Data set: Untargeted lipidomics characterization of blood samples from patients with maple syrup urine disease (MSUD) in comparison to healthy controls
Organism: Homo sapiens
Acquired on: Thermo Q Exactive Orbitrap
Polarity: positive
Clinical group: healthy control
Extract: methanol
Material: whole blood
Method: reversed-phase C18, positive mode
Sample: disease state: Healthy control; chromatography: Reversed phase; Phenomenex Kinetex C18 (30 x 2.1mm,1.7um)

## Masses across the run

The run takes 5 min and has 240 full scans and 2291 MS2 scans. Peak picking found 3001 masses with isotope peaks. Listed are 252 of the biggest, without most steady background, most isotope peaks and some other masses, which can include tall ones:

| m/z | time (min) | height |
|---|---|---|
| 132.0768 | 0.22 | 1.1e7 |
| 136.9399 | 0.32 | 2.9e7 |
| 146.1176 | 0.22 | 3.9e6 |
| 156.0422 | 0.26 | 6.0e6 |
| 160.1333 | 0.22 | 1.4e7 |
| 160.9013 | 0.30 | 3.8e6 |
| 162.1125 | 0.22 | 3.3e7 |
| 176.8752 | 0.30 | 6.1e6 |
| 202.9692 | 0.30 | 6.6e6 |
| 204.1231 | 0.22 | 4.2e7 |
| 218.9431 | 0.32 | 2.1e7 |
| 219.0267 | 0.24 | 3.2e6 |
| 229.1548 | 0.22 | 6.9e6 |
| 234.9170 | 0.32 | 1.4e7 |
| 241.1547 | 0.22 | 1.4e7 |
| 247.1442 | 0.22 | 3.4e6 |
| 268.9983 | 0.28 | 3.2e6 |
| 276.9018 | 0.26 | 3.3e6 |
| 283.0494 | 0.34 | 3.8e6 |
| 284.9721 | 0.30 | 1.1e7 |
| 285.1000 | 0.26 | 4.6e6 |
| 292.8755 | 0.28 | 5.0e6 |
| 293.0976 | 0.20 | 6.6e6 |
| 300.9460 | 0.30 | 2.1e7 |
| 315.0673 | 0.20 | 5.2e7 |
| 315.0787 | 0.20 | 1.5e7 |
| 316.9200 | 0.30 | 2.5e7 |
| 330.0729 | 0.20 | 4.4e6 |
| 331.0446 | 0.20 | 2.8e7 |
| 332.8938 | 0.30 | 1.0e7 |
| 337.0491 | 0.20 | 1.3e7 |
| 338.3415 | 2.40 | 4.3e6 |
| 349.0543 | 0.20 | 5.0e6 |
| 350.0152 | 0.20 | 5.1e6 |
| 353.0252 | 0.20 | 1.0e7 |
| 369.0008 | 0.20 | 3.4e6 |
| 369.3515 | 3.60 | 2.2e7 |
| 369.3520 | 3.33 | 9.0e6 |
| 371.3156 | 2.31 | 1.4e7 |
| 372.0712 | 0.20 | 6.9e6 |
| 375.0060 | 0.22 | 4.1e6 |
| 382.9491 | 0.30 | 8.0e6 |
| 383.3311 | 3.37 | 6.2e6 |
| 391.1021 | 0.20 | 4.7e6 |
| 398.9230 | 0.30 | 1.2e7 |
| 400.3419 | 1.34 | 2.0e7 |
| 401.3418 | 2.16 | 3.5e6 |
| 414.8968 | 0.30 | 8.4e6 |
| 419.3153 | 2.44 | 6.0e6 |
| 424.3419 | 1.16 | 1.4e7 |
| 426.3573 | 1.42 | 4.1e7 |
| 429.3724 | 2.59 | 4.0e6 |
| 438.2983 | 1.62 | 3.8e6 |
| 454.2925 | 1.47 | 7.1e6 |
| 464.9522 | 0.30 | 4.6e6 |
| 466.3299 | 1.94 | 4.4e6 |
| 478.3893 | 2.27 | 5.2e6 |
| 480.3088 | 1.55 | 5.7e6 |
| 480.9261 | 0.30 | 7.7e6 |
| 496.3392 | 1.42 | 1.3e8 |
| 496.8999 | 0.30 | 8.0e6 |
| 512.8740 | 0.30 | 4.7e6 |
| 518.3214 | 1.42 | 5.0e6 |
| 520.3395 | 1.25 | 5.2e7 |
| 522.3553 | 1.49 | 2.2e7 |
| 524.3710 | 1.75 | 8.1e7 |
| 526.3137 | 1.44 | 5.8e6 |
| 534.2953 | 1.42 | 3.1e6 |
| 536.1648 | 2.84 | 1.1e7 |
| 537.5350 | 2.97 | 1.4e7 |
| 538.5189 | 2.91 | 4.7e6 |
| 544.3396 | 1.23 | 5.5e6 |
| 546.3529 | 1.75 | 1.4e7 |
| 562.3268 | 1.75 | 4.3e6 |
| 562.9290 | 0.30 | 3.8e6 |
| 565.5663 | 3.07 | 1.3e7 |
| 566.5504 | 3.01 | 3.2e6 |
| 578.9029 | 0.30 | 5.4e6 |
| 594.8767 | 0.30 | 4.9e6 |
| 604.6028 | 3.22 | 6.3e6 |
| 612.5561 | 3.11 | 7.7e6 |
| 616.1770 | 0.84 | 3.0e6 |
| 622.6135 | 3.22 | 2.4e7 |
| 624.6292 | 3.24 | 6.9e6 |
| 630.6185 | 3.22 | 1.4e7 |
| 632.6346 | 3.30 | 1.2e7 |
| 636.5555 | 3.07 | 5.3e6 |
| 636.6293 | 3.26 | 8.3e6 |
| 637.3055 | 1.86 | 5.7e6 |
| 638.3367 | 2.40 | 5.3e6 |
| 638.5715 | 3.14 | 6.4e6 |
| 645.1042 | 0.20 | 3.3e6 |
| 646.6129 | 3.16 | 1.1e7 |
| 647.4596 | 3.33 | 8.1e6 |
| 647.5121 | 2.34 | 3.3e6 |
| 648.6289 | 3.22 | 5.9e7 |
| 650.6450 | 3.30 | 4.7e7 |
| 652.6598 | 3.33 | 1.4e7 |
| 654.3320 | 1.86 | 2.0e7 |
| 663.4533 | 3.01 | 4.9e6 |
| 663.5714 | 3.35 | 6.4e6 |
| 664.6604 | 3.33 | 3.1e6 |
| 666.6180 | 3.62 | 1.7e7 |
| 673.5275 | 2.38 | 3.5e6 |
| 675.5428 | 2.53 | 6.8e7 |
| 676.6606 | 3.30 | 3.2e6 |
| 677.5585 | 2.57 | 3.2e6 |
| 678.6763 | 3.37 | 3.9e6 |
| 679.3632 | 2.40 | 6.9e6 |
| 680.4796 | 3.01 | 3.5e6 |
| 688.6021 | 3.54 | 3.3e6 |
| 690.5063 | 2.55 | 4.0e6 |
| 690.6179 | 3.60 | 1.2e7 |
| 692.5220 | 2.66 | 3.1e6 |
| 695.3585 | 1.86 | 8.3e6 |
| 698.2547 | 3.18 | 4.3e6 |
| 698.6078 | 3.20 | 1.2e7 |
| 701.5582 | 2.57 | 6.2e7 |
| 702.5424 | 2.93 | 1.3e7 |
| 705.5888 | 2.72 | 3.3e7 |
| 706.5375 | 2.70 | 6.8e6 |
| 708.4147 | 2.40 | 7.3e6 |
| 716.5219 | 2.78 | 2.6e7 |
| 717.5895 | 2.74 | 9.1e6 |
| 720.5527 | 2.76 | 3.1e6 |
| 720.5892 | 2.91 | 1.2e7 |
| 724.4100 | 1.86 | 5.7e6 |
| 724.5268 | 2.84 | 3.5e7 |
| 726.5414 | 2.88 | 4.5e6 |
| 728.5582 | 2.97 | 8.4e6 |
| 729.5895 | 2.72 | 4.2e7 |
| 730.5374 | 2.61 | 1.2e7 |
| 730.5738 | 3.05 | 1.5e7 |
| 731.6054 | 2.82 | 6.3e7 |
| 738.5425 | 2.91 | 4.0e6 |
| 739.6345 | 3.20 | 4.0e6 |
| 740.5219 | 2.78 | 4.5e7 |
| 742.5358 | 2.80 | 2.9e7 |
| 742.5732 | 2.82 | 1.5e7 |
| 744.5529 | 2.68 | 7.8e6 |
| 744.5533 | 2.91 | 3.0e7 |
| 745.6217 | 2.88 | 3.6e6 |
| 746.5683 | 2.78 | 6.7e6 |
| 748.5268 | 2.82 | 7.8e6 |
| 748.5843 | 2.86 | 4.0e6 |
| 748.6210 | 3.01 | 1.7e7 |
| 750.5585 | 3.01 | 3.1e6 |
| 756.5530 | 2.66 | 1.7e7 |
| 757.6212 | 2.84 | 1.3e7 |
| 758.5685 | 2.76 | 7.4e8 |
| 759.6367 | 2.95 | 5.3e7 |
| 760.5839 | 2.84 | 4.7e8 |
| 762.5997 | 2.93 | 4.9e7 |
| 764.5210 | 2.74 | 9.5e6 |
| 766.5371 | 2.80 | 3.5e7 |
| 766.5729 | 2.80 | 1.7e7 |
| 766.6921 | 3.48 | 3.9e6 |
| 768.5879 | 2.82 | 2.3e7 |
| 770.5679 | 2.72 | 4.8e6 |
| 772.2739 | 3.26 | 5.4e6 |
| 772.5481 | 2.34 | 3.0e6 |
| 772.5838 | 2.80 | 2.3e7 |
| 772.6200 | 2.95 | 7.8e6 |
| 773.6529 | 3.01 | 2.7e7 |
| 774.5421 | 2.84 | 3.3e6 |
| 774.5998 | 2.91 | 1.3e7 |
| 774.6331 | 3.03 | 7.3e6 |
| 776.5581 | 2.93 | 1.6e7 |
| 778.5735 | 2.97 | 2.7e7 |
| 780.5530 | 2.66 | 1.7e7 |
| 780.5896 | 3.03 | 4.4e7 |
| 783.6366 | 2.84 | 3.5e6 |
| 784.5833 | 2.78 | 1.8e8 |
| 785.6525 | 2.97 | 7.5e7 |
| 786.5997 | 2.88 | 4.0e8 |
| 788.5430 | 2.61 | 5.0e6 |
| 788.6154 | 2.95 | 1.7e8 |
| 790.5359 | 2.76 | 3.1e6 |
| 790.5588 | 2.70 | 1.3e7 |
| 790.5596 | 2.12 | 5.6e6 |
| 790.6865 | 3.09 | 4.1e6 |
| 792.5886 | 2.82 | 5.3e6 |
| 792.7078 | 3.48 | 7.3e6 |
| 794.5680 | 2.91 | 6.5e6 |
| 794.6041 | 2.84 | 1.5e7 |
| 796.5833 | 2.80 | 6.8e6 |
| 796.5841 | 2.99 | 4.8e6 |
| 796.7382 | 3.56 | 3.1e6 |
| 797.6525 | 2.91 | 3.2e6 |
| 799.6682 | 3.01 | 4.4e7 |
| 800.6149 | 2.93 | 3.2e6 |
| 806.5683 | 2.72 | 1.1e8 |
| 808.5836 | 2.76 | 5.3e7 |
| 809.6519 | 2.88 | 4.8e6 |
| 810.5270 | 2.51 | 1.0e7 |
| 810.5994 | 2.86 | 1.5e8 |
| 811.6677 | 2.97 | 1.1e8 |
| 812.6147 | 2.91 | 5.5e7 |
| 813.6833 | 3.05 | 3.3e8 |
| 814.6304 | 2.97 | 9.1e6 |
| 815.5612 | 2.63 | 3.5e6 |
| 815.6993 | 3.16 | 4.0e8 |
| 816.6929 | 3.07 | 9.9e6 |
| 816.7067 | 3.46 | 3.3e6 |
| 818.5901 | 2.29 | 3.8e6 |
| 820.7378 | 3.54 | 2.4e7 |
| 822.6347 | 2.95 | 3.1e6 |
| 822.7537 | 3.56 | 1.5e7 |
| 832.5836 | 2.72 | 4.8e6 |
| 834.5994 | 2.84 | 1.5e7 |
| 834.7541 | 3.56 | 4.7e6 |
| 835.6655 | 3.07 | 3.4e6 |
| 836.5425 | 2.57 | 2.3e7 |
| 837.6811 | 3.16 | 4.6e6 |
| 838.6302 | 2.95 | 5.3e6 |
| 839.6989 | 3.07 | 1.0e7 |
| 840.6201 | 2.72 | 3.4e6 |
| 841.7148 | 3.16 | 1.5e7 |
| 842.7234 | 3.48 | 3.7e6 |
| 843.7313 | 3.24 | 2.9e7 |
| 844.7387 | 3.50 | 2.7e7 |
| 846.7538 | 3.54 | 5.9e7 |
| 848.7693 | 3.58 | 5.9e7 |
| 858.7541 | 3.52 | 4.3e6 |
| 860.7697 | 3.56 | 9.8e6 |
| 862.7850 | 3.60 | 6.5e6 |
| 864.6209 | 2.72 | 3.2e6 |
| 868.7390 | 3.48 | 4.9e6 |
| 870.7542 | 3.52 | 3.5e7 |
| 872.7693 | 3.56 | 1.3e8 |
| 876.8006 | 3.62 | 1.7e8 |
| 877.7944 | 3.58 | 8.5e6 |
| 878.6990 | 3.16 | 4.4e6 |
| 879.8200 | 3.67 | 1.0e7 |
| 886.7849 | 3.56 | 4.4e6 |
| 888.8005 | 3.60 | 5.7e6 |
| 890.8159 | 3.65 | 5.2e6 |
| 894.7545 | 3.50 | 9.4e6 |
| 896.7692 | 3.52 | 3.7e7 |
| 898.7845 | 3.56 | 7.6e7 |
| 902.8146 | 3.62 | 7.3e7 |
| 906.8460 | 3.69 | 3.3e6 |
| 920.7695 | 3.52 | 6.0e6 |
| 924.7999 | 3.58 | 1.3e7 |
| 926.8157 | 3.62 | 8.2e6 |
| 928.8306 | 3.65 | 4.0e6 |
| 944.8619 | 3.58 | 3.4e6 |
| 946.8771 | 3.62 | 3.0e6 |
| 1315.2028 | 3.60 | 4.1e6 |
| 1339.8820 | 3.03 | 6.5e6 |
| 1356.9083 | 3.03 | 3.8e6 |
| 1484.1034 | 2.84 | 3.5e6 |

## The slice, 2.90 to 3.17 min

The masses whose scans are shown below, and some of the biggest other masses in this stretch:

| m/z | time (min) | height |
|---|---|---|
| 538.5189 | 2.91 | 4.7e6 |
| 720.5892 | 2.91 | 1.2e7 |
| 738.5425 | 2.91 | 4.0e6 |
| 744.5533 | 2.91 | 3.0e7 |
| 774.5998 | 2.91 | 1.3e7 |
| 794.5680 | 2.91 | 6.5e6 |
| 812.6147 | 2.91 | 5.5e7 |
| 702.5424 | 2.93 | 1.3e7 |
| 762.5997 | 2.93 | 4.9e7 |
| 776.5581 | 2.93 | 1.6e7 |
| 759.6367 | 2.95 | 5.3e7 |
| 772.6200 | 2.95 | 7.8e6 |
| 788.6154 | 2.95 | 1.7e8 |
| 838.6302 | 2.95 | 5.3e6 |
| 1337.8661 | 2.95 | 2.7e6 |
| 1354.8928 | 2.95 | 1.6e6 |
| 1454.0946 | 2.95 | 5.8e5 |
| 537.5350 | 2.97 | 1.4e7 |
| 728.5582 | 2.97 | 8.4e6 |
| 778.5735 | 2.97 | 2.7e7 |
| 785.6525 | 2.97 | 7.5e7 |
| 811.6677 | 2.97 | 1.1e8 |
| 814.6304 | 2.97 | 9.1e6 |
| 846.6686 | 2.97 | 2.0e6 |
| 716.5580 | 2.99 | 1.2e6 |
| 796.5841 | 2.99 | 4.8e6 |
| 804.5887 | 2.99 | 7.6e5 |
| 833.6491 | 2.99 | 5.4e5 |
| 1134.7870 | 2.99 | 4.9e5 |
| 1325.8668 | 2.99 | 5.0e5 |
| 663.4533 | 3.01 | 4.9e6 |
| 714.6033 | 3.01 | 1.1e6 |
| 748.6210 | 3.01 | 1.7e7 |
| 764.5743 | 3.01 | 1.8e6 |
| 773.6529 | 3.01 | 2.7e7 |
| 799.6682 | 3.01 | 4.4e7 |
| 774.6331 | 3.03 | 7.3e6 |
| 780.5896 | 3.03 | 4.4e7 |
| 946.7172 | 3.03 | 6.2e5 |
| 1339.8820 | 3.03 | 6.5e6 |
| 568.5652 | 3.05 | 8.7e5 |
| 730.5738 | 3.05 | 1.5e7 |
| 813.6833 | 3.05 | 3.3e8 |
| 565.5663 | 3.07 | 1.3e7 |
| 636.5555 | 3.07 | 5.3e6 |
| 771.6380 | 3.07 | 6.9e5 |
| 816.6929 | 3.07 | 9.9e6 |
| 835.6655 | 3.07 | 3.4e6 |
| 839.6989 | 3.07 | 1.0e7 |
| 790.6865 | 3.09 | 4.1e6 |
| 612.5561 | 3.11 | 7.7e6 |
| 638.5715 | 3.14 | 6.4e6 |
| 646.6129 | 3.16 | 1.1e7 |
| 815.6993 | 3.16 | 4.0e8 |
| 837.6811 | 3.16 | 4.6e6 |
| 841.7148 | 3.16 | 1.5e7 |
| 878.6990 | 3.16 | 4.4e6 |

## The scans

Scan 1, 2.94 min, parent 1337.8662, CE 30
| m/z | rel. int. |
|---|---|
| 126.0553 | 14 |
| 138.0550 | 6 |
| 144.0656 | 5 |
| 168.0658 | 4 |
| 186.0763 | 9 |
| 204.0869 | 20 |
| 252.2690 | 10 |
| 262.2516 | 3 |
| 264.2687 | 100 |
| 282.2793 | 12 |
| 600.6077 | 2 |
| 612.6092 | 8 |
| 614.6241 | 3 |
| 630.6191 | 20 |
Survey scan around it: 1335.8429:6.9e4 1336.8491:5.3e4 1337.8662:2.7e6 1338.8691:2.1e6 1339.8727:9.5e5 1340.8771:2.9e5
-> Composition C68H125N2O23+; not identified further.

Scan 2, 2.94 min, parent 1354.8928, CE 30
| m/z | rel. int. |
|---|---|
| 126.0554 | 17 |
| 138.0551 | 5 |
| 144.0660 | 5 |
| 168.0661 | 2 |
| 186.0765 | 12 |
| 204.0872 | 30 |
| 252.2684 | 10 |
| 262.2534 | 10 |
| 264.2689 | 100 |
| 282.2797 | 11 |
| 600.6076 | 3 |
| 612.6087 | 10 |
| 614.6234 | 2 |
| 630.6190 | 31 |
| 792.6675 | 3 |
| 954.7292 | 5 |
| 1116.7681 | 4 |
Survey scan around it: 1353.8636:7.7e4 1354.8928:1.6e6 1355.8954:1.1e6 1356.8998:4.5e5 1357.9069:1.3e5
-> Composition C68H128N3O23+; not identified further.

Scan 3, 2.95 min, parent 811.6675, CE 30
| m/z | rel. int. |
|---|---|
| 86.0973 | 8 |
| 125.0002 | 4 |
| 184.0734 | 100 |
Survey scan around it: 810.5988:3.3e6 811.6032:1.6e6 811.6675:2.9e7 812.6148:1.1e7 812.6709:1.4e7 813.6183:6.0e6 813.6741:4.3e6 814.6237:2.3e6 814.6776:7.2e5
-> Level 3: SM 42:3;O2 | C47H91N2O6P | [M+H]+.
Peaks: 86.0973: C5H12N+ | 184.0734: C5H15NO4P+

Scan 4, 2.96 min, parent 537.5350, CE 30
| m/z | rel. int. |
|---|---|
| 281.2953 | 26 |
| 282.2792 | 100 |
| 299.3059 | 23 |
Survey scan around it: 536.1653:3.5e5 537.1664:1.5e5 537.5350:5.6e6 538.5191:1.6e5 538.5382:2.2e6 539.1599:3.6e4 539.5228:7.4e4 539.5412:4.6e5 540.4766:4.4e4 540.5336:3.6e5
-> Ion formula probably C34H69N2O2+. Another ion of the same compound would help confirm this.

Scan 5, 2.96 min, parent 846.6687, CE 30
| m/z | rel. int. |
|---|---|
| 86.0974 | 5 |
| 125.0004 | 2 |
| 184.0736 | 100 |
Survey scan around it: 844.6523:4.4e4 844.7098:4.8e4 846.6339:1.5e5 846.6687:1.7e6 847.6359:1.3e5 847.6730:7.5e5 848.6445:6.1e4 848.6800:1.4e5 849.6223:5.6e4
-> Ion formula probably C49H94NNaO6P+. Another ion of the same compound would help confirm this. Estimated probability 0.79.
Peaks: 86.0974: C5H12N+

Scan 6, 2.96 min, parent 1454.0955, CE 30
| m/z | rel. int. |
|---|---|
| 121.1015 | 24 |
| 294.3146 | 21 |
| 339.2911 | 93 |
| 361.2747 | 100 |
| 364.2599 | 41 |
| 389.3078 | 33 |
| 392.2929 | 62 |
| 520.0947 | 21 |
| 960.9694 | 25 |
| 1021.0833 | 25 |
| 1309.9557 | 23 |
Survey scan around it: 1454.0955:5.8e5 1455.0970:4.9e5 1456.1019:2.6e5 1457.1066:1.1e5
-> Ion formula probably C80H156N2NaO14P2+.
Peaks: 121.1015: C9H13+ | 1309.9557: C72H138NNaO13P2+•

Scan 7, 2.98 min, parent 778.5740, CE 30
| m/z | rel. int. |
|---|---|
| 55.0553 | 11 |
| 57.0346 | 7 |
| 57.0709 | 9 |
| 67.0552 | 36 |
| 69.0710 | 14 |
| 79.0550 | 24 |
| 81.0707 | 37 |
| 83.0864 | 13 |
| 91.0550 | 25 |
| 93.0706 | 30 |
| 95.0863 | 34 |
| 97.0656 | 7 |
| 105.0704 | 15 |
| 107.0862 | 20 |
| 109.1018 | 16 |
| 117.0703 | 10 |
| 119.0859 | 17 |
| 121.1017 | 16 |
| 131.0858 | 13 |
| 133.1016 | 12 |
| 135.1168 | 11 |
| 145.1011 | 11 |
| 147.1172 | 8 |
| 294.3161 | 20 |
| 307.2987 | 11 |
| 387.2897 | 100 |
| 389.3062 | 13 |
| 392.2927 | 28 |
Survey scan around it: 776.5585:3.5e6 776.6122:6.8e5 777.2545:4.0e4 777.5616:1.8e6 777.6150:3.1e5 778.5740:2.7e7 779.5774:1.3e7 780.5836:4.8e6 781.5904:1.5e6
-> Composition C45H81NO7P+; not identified further. Estimated probability 1.00. Likely class: Glycerophospholipids.
Peaks: 55.0553: C4H7+ | 57.0346: C3H5O+ | 57.0709: C4H9+ | 67.0552: C5H7+ | 69.0710: C5H9+ | 79.0550: C6H7+ | 81.0707: C6H9+ | 83.0864: C6H11+ | 91.0550: C7H7+ | 93.0706: C7H9+ | 95.0863: C7H11+ | 97.0656: C6H9O+ | 105.0704: C8H9+ | 107.0862: C8H11+ | 109.1018: C8H13+ | 117.0703: C9H9+ | 119.0859: C9H11+ | 121.1017: C9H13+ | 131.0858: C10H11+ | 133.1016: C10H13+ | 135.1168: C10H15+ | 145.1011: C11H13+ | 147.1172: C11H15+ | 294.3161: C20H40N+ | 389.3062: C25H41O3+ | 392.2927: C24H40O4+•

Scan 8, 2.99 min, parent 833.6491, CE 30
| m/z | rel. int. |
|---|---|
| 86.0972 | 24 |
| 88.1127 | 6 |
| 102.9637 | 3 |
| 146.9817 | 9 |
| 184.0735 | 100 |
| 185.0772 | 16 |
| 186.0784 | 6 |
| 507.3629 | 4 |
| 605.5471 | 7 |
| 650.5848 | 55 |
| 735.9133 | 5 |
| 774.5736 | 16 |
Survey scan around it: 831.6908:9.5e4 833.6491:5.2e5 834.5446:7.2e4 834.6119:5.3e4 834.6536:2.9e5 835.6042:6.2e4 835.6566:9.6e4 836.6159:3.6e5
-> Elutes with scan 3, and together they fit one molecule, C47H91N2O6P, as [M+H]+ there and [M+Na]+ here. That would make the ion C47H91N2NaO6P+.
Peaks: 86.0972: C5H12N+ | 88.1127: C5H14N+

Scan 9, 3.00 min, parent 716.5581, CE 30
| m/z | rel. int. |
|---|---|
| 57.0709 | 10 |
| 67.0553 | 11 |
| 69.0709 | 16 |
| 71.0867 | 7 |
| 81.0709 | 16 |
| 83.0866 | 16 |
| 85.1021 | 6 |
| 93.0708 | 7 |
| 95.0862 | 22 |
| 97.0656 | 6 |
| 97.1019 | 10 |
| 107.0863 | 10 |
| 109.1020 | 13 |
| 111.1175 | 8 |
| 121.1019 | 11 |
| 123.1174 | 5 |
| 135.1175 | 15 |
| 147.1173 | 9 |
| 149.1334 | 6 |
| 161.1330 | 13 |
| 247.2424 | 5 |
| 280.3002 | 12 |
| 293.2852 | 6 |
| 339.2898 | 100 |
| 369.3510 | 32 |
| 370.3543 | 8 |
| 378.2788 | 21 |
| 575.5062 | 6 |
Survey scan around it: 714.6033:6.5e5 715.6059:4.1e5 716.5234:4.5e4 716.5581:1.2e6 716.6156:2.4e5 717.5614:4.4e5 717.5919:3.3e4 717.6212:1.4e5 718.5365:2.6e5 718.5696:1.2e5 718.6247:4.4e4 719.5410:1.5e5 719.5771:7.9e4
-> Ion formula probably C40H79NO7P+. Estimated probability 0.88. Likely class: Glycerophospholipids.
Peaks: 57.0709: C4H9+ | 67.0553: C5H7+ | 69.0709: C5H9+ | 71.0867: C5H11+ | 81.0709: C6H9+ | 83.0866: C6H11+ | 85.1021: C6H13+ | 93.0708: C7H9+ | 95.0862: C7H11+ | 97.0656: C6H9O+ | 97.1019: C7H13+ | 107.0863: C8H11+ | 109.1020: C8H13+ | 111.1175: C8H15+ | 121.1019: C9H13+ | 123.1174: C9H15+ | 135.1175: C10H15+ | 147.1173: C11H15+ | 149.1334: C11H17+ | 161.1330: C12H17+ | 293.2852: C20H37O+ | 339.2898: C21H39O3+ | 378.2788: C19H41NO4P+ | 575.5062: C37H67O4+

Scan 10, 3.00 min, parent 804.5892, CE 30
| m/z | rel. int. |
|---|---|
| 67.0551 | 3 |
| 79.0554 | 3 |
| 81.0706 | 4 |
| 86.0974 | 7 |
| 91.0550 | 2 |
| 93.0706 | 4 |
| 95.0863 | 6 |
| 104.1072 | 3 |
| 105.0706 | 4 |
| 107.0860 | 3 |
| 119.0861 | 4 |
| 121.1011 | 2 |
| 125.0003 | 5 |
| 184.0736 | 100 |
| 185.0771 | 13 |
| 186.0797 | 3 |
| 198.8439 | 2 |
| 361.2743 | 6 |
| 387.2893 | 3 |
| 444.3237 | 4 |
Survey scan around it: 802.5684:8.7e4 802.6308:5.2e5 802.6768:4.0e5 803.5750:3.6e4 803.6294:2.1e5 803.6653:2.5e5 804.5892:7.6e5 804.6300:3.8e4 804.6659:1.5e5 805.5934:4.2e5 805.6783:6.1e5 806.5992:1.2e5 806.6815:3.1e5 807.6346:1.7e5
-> Ion formula probably C47H83NO7P+. Estimated probability 0.58.
Peaks: 81.0706: C6H9+ | 86.0974: C5H12N+ | 93.0706: C7H9+ | 95.0863: C7H11+ | 125.0003: C2H6O4P+ | 184.0736: C5H15NO4P+ | 361.2743: C23H37O3+

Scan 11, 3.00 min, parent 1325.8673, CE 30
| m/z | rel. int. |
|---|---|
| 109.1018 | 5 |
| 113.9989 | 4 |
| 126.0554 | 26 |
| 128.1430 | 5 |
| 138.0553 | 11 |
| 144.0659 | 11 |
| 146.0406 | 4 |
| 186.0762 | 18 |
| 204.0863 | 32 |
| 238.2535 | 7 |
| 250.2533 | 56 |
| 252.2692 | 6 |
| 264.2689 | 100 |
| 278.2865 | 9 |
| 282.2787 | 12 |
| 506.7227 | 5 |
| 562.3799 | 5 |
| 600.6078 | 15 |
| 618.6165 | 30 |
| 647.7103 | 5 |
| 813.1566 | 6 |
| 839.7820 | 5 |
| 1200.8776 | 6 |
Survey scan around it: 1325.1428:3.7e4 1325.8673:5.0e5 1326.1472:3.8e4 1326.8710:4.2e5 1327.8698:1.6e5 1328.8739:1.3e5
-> Composition C67H125N2O23+; not identified further.

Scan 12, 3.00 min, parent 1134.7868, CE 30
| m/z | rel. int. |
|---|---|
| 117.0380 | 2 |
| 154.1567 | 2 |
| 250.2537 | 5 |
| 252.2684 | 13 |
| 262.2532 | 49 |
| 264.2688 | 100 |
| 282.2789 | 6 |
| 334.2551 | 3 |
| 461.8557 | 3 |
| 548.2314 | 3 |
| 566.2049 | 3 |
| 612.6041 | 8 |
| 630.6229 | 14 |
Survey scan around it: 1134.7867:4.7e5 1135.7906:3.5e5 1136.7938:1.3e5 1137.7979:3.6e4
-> Composition C60H112NO18+; not identified further. A better scan would help confirm this.

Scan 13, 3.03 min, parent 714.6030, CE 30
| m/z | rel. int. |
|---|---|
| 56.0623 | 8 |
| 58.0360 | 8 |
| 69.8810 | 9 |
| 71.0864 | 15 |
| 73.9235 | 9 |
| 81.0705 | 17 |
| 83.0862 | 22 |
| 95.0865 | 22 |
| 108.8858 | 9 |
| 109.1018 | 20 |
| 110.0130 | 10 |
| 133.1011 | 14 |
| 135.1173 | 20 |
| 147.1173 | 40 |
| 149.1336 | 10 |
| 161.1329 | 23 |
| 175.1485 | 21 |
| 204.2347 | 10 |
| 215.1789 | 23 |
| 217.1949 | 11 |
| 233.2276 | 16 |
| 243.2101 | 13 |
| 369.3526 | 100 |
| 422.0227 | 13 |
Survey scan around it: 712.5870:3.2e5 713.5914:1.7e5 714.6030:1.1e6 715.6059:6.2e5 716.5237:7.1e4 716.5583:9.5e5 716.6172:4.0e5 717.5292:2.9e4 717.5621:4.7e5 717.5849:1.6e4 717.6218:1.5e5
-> Ion formula probably C45H80NO5+. Estimated probability 0.74.
Peaks: 71.0864: C5H11+ | 81.0705: C6H9+ | 83.0862: C6H11+ | 95.0865: C7H11+ | 109.1018: C8H13+ | 133.1011: C10H13+ | 135.1173: C10H15+ | 147.1173: C11H15+ | 149.1336: C11H17+ | 161.1329: C12H17+ | 175.1485: C13H19+ | 233.2276: C17H29+ | 369.3526: C27H45+

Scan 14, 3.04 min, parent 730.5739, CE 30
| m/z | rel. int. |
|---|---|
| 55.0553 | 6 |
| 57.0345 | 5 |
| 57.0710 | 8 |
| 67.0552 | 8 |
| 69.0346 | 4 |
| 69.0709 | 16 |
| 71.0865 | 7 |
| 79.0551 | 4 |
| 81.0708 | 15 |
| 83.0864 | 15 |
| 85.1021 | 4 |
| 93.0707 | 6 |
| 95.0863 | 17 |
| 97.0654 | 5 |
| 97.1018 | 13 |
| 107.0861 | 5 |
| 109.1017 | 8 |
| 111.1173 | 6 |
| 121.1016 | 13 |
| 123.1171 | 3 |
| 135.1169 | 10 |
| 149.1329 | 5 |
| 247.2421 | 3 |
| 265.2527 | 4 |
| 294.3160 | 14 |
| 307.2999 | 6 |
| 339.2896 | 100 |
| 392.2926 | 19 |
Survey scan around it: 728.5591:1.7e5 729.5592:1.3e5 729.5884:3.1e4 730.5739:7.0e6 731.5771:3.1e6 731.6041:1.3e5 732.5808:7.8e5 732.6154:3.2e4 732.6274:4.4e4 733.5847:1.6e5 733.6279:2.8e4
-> Composition C41H81NO7P+; not identified further.

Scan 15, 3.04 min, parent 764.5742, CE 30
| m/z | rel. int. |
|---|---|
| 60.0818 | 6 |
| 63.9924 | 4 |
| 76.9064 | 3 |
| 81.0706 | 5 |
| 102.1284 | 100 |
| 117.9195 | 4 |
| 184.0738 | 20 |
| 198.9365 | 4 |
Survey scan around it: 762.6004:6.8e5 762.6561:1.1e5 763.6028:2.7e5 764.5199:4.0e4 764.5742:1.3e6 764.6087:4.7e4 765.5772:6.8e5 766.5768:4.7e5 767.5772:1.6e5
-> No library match. No formula scored well.

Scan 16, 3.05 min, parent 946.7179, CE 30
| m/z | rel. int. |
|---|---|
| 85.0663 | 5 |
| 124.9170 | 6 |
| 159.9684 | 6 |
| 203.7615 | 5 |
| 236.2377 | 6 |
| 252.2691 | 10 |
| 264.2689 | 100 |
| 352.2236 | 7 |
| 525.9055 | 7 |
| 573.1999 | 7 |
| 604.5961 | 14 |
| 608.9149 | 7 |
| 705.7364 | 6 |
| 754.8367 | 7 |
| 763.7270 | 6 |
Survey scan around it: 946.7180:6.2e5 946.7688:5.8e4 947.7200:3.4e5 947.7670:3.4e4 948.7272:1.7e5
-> Composition C52H100NO13+; not identified further. A better scan would help confirm this.

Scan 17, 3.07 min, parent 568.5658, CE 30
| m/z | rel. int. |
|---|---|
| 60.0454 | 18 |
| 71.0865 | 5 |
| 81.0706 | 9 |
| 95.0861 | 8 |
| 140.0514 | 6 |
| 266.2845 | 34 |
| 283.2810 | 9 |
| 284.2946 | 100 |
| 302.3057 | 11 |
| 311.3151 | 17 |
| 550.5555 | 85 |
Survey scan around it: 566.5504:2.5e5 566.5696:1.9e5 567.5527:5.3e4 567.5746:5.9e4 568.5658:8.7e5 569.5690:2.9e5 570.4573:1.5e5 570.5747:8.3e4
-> Ion formula probably C36H74NO3+. The call may need more than this one scan.

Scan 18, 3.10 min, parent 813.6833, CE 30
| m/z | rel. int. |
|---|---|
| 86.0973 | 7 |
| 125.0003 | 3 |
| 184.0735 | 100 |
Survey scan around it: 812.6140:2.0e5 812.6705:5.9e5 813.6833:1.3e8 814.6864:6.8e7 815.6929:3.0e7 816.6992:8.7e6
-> Lipid SM 42:2;O2 (C47H93N2O6P, [M+H]+); chains and positions are not fixed. Estimated probability 0.98.
Peaks: 86.0973: C5H12N+ | 184.0735: C5H15NO4P+

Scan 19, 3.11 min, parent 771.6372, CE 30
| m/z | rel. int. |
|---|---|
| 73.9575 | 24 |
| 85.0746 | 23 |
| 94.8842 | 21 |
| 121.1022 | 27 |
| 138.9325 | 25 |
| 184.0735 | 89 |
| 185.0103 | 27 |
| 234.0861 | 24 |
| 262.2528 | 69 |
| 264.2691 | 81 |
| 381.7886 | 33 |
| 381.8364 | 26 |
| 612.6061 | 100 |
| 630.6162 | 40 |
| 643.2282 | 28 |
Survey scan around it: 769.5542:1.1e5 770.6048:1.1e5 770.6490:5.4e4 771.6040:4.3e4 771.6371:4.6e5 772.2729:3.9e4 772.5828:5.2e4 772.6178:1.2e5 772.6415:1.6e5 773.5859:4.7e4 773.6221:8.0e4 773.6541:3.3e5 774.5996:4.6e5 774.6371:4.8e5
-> Ion formula probably C44H88N2O6P+.

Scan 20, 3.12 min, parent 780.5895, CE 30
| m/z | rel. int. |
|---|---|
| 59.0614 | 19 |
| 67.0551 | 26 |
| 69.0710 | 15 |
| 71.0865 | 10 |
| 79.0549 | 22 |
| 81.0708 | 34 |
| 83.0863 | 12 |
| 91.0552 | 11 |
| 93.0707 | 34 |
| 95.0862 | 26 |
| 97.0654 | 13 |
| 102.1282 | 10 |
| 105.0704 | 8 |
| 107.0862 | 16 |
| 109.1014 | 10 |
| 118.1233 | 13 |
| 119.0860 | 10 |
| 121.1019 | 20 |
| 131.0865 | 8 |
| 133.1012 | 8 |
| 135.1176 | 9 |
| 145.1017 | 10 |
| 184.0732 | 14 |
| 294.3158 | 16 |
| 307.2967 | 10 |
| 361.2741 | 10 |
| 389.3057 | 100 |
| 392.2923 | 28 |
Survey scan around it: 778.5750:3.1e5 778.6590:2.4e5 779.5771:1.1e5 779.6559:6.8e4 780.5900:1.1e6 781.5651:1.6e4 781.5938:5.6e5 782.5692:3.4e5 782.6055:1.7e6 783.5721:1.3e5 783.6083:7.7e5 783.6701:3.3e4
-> Composition C45H83NO7P+; not identified further. Estimated probability 1.00. Likely class: Glycerophospholipids.
Peaks: 67.0551: C5H7+ | 69.0710: C5H9+ | 71.0865: C5H11+ | 79.0549: C6H7+ | 81.0708: C6H9+ | 83.0863: C6H11+ | 91.0552: C7H7+ | 93.0707: C7H9+ | 95.0862: C7H11+ | 97.0654: C6H9O+ | 102.1282: C6H16N+ | 105.0704: C8H9+ | 107.0862: C8H11+ | 109.1014: C8H13+ | 118.1233: C6H16NO+ | 119.0860: C9H11+ | 121.1019: C9H13+ | 131.0865: C10H11+ | 133.1012: C10H13+ | 135.1176: C10H15+ | 145.1017: C11H13+ | 389.3057: C25H41O3+

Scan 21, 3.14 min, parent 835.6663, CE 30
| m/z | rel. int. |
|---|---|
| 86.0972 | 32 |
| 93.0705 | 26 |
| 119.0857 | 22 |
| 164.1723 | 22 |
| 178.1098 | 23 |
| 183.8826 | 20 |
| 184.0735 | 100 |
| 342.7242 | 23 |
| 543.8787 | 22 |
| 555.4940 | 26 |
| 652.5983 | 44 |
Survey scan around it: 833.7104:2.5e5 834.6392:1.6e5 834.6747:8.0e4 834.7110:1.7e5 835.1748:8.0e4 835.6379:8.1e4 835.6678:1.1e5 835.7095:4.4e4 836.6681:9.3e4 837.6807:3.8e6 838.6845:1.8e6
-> Comes out with scan 18, and together they fit one molecule, C47H93N2O6P, as [M+H]+ there and [M+Na]+ here. So this ion is probably C47H93N2NaO6P+.
Peaks: 86.0972: C5H12N+ | 93.0705: C7H9+ | 119.0857: C9H11+ | 555.4940: C34H68O3P+

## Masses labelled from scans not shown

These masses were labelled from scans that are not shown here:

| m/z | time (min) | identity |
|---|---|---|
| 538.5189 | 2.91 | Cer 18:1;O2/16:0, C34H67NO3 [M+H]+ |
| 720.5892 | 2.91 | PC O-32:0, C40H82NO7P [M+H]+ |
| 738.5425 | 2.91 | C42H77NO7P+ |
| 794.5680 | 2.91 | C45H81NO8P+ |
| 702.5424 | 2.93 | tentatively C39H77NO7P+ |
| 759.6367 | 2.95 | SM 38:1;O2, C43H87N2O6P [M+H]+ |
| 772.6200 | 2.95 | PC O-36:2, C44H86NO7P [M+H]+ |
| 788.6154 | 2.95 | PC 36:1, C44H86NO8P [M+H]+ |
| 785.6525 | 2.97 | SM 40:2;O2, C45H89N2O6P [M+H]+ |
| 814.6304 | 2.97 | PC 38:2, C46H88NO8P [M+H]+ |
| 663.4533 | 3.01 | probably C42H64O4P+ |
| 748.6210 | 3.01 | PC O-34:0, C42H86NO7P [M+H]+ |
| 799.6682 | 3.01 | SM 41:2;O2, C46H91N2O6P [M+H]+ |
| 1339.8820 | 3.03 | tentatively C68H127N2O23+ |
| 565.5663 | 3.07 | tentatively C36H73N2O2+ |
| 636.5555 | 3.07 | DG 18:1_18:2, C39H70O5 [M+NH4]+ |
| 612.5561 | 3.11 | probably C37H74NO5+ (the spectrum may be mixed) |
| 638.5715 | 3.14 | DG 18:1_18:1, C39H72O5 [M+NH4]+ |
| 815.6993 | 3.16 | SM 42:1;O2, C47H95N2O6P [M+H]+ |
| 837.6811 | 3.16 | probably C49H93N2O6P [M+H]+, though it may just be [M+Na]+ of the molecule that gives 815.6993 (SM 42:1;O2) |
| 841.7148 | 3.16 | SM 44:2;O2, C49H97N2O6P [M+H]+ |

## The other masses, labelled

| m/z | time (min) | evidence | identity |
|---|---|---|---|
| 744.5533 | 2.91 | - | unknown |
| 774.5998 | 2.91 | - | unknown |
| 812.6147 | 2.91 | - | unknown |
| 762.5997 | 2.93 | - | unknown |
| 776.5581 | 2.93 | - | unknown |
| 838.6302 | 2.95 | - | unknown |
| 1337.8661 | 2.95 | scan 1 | probably C68H125N2O23+ |
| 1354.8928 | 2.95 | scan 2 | probably C68H128N3O23+ |
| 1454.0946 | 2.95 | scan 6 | tentatively C80H156N2NaO14P2+ |
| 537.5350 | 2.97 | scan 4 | tentatively C34H69N2O2+ |
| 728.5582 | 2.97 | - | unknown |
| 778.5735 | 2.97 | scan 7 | C45H81NO7P+ |
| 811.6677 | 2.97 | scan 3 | SM 42:3;O2, C47H91N2O6P [M+H]+ |
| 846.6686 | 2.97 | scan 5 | tentatively C49H94NNaO6P+ |
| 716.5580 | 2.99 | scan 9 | tentatively C40H79NO7P+ |
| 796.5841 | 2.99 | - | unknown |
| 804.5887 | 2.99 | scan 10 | tentatively C47H83NO7P+ |
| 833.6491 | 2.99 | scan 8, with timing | probably [M+Na]+ of the molecule that gives 811.6677 (SM 42:3;O2) |
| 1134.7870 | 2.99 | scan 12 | probably C60H112NO18+ |
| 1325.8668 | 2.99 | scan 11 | probably C67H125N2O23+ |
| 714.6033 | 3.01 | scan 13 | tentatively C45H80NO5+ |
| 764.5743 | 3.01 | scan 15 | unknown |
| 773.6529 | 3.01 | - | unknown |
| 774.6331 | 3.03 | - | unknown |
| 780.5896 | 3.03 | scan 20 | C45H83NO7P+ |
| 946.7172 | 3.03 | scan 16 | probably C52H100NO13+ |
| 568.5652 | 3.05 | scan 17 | tentatively C36H74NO3+ |
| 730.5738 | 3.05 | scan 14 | probably C41H81NO7P+ |
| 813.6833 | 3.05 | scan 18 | SM 42:2;O2, C47H93N2O6P [M+H]+ |
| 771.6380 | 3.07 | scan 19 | tentatively C44H88N2O6P+ |
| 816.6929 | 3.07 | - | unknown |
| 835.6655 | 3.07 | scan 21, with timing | probably [M+Na]+ of the molecule that gives 813.6833 (SM 42:2;O2) |
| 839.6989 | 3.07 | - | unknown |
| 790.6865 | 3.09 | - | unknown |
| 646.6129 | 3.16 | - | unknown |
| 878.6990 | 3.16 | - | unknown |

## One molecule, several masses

- At 2.97 min, 2 masses probably come from one molecule, SM 42:3;O2 (C47H91N2O6P): 811.6677 [M+H]+ and 833.6491 [M+Na]+.
- At 3.05 min, 2 masses probably come from one molecule, SM 42:2;O2 (C47H93N2O6P): 813.6833 [M+H]+ and 835.6655 [M+Na]+.